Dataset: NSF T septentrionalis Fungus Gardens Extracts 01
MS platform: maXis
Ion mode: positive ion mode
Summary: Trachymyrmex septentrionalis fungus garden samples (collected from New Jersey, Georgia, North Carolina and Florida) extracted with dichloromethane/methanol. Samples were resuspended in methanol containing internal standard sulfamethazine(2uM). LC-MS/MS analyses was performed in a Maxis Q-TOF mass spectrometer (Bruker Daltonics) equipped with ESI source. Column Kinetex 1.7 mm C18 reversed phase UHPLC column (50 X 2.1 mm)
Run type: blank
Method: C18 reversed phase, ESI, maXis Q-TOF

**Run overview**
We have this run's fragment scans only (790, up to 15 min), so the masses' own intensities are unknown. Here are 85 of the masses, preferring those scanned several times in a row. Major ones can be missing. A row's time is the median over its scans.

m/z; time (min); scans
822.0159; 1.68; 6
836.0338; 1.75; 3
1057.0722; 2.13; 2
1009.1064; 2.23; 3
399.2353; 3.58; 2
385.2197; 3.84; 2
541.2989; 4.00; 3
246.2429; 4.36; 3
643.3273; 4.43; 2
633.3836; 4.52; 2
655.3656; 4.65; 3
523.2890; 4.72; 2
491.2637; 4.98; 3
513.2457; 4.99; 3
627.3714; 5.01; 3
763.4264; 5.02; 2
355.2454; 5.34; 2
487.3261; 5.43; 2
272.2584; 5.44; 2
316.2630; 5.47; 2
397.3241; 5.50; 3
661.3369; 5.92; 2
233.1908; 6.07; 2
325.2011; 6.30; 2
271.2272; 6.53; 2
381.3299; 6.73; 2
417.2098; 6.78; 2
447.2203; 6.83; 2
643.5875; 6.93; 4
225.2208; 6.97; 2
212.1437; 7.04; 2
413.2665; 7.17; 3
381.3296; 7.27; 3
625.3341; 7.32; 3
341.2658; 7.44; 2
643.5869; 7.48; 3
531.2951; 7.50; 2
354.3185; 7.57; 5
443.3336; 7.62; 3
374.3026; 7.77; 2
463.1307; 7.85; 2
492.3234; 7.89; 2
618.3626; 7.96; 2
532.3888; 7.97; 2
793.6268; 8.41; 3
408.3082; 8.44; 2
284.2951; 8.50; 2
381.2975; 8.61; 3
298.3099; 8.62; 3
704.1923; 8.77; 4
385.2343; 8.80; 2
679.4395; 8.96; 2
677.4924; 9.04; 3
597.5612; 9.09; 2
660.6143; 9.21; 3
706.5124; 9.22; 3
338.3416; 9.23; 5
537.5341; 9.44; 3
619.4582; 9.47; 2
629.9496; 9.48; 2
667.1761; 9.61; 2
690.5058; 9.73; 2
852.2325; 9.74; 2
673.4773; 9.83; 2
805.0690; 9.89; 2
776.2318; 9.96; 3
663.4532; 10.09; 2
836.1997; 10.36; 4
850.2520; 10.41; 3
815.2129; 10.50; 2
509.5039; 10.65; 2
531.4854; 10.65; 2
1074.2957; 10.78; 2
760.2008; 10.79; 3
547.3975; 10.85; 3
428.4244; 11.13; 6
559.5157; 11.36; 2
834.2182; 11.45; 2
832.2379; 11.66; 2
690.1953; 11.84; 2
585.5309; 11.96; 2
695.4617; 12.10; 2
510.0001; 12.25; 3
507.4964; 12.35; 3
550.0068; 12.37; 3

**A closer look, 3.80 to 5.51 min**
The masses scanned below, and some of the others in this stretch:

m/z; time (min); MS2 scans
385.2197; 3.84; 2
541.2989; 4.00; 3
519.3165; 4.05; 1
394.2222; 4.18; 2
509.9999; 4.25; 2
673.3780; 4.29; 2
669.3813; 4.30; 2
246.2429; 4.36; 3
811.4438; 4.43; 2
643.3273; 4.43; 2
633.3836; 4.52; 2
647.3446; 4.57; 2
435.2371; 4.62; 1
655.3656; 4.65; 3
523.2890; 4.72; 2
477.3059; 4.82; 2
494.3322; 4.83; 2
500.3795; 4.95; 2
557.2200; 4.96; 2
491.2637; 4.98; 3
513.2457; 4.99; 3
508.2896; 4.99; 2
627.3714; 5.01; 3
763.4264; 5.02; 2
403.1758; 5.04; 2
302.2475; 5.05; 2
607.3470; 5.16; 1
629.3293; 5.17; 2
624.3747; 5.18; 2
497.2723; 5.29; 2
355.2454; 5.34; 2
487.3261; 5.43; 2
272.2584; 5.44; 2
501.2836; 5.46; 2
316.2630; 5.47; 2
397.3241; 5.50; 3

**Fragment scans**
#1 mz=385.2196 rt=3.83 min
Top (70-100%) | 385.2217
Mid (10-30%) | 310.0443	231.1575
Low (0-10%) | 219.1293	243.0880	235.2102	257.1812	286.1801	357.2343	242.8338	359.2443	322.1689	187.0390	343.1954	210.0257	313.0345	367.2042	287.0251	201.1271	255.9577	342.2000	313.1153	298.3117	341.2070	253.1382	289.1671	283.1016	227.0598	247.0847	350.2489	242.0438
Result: Tentative composition C20H33O7+. A better scan would help confirm this.

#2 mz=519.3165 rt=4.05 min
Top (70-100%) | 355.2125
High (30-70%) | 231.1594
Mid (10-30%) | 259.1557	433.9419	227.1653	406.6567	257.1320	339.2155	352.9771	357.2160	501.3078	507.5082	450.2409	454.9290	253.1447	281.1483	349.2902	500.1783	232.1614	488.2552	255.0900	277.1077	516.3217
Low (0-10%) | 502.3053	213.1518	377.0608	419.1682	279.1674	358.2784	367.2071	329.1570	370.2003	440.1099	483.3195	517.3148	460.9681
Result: Neutral losses: H2O to 501.3078. Ranked ion formulas (unconfirmed): C27H43N4O6+ 0.18. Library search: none.

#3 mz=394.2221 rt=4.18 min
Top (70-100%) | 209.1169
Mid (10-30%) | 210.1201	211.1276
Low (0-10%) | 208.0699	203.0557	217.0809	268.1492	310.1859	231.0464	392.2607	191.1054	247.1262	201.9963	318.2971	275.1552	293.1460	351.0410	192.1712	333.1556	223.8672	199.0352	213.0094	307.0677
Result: Assigned product ions: 209.1169 C12H17O3+, 203.0557 C8H11O6+. Ion formula C21H32NO6+; adduct and structure open. Estimated probability 0.94.

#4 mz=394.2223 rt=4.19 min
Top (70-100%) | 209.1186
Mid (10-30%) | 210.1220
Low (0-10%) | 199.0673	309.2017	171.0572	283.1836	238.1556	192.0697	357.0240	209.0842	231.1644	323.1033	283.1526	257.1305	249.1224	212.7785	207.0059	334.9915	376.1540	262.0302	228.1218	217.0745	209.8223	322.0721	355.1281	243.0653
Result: Tentative composition C21H32NO6+.

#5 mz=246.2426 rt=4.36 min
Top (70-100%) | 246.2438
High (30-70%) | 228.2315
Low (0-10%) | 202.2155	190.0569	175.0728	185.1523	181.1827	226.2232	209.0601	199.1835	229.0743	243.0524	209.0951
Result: Neutral losses: H2O to 228.2315. Tentative composition C14H32NO2+. Estimated probability 0.76.

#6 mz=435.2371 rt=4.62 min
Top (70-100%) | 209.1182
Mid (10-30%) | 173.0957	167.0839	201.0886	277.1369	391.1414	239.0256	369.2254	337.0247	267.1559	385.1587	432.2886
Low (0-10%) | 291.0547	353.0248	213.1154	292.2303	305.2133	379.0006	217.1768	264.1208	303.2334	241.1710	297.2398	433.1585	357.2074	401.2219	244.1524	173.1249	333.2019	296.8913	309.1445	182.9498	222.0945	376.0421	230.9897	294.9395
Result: Assigned ions: 369.2254 C20H33O6+, 173.0957 C12H13O+. Tentative composition C24H35O7+.

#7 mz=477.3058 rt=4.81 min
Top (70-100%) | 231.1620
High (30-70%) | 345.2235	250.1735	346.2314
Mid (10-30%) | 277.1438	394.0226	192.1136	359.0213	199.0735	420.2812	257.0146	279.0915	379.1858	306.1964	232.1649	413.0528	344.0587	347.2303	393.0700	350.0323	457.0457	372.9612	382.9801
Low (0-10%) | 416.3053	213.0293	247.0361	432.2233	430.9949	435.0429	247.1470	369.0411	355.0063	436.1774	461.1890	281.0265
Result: Tentative composition C24H45O9+. A better scan would help confirm this. Some main peaks are unassigned, so the spectrum may be mixed.

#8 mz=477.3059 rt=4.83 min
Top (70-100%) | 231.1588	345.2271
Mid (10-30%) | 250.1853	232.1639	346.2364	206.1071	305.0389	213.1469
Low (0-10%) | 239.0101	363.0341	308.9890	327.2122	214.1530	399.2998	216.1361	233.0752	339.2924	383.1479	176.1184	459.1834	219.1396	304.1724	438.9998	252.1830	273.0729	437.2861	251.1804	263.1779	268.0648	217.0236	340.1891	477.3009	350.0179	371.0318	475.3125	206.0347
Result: Fragments: 345.2271 C18H33O6+, 251.1804 C19H23+, 231.1588 C12H23O4+. Likely 2,2-bis(6-hydroxyhexanoyloxymethyl)butyl 6-hydroxyhexanoate, CCC(COC(=O)CCCCCO)(COC(=O)CCCCCO)COC(=O)CCCCCO (C24H44O9, [M+H]+). Estimated probability 0.71.
Chance of each structure for C24H44O9 [M+H]+: 2,2-bis(6-hydroxyhexanoyloxymethyl)butyl 6-hydroxyhexanoate, CCC(COC(=O)CCCCCO)(COC(=O)CCCCCO)COC(=O)CCCCCO (0.71) | something else (0.29)

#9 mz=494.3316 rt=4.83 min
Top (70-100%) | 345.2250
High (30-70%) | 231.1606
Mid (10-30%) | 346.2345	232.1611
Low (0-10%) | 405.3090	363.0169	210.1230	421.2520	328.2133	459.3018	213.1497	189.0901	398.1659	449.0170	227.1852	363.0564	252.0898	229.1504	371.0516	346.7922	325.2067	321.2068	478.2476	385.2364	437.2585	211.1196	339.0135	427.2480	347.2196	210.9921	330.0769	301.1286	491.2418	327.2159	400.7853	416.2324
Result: Appears at about the same time as scan 8, and together they fit one molecule, C24H44O9, as [M+H]+ there and [M+NH4]+ here. That would make the ion C24H48NO9+.

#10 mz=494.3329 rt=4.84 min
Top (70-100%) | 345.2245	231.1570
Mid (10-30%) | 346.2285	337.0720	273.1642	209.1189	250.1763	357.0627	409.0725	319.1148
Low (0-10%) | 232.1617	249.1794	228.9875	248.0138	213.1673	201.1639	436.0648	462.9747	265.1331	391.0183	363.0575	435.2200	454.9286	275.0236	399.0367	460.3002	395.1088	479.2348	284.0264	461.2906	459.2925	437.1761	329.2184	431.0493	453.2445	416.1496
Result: Appears at about the same time as scan 8, and the two masses fit one molecule, C24H44O9, as [M+H]+ there and [M+NH4]+ here. So this ion is probably C24H48NO9+.

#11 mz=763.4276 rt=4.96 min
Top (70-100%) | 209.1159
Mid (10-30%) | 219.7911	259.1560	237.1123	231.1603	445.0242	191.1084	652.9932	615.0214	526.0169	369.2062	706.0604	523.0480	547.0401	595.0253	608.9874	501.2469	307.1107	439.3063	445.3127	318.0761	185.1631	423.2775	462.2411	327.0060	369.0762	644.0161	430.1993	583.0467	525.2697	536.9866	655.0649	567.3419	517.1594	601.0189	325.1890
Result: Tentative composition C41H63O13+. A better scan would help confirm this. Some main peaks are unassigned, so the spectrum may be mixed.

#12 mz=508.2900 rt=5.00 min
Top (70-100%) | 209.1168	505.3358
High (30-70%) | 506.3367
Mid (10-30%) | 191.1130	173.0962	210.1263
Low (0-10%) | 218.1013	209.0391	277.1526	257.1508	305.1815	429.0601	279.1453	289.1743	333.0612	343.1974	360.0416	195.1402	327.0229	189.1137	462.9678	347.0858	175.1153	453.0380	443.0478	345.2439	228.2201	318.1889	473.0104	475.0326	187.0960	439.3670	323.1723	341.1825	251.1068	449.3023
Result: Peaks explained: 209.1168 C12H17O3+, 173.0962 C12H13O+. Tentative composition C27H42NO8+. Some main peaks are unassigned, so the spectrum may be mixed.

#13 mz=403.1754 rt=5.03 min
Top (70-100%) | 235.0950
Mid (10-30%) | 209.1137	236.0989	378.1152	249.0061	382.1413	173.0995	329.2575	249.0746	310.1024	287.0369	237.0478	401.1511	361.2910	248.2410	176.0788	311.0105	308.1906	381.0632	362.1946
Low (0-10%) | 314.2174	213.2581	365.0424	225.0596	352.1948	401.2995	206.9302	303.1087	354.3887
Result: Tentative composition C22H27O7+. Some main peaks are unassigned, so the spectrum may be mixed.

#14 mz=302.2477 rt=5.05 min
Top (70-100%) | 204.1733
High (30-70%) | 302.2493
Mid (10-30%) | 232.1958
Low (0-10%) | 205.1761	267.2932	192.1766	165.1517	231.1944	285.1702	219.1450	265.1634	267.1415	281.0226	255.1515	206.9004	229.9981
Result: Tentative composition C20H32NO+.

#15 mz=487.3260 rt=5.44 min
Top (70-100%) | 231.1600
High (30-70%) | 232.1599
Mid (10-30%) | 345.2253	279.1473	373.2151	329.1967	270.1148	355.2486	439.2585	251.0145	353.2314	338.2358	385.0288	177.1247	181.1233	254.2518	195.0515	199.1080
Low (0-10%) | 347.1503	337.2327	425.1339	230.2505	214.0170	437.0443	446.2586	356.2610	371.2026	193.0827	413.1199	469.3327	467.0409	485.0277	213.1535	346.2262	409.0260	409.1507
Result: Fragment formulas: 355.2486 C20H35O5+, 345.2253 C18H33O6+, 329.1967 C17H29O6+, 231.1600 C12H23O4+. Tentative composition C26H47O8+.

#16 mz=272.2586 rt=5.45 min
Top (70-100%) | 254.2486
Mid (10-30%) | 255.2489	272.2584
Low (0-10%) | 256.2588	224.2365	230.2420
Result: Neutral losses: H2O to 254.2486. Ion formula C16H34NO2+; adduct and structure open. A better scan would help confirm this. Estimated probability 0.98.

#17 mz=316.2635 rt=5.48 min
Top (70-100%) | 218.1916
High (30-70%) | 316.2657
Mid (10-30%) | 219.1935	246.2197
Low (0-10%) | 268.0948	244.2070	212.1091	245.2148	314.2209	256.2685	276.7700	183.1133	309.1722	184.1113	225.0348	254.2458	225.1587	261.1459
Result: Ion formula C21H34NO+; adduct and structure open. A better scan would help confirm this.

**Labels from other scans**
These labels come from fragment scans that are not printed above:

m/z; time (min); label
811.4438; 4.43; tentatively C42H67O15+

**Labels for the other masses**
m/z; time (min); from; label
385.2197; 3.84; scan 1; tentatively C20H33O7+
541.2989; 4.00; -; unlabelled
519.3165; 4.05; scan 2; unlabelled
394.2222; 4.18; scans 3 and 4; C21H32NO6+
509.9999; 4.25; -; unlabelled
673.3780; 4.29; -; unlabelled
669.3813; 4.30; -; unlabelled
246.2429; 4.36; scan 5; tentatively C14H32NO2+
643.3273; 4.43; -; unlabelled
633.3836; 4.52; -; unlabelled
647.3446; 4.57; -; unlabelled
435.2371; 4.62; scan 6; tentatively C24H35O7+
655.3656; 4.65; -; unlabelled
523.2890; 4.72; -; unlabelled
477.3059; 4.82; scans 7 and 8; likely 2,2-bis(6-hydroxyhexanoyloxymethyl)butyl 6-hydroxyhexanoate, C24H44O9 [M+H]+, usually a lab contaminant
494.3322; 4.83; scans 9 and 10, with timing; probably [M+NH4]+ of the molecule that gives 477.3059 (C24H44O9), usually a lab contaminant
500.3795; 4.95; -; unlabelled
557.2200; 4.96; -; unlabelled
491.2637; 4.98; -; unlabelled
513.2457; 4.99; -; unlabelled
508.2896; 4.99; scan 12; tentatively C27H42NO8+ (the spectrum may be mixed)
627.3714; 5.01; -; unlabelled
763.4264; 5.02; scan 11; tentatively C41H63O13+ (the spectrum may be mixed)
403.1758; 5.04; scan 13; tentatively C22H27O7+ (the spectrum may be mixed)
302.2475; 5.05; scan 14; tentatively C20H32NO+
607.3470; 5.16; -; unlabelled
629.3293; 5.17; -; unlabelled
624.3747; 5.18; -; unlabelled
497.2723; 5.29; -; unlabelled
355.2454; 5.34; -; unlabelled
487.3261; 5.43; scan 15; tentatively C26H47O8+
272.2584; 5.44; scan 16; probably C16H34NO2+
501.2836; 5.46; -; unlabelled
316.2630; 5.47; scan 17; probably C21H34NO+
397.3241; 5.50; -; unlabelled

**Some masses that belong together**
- At 4.82 min, 2 masses probably come from one molecule, likely 2,2-bis(6-hydroxyhexanoyloxymethyl)butyl 6-hydroxyhexanoate (C24H44O9), usually a lab contaminant: 477.3059 [M+H]+ and 494.3322 [M+NH4]+.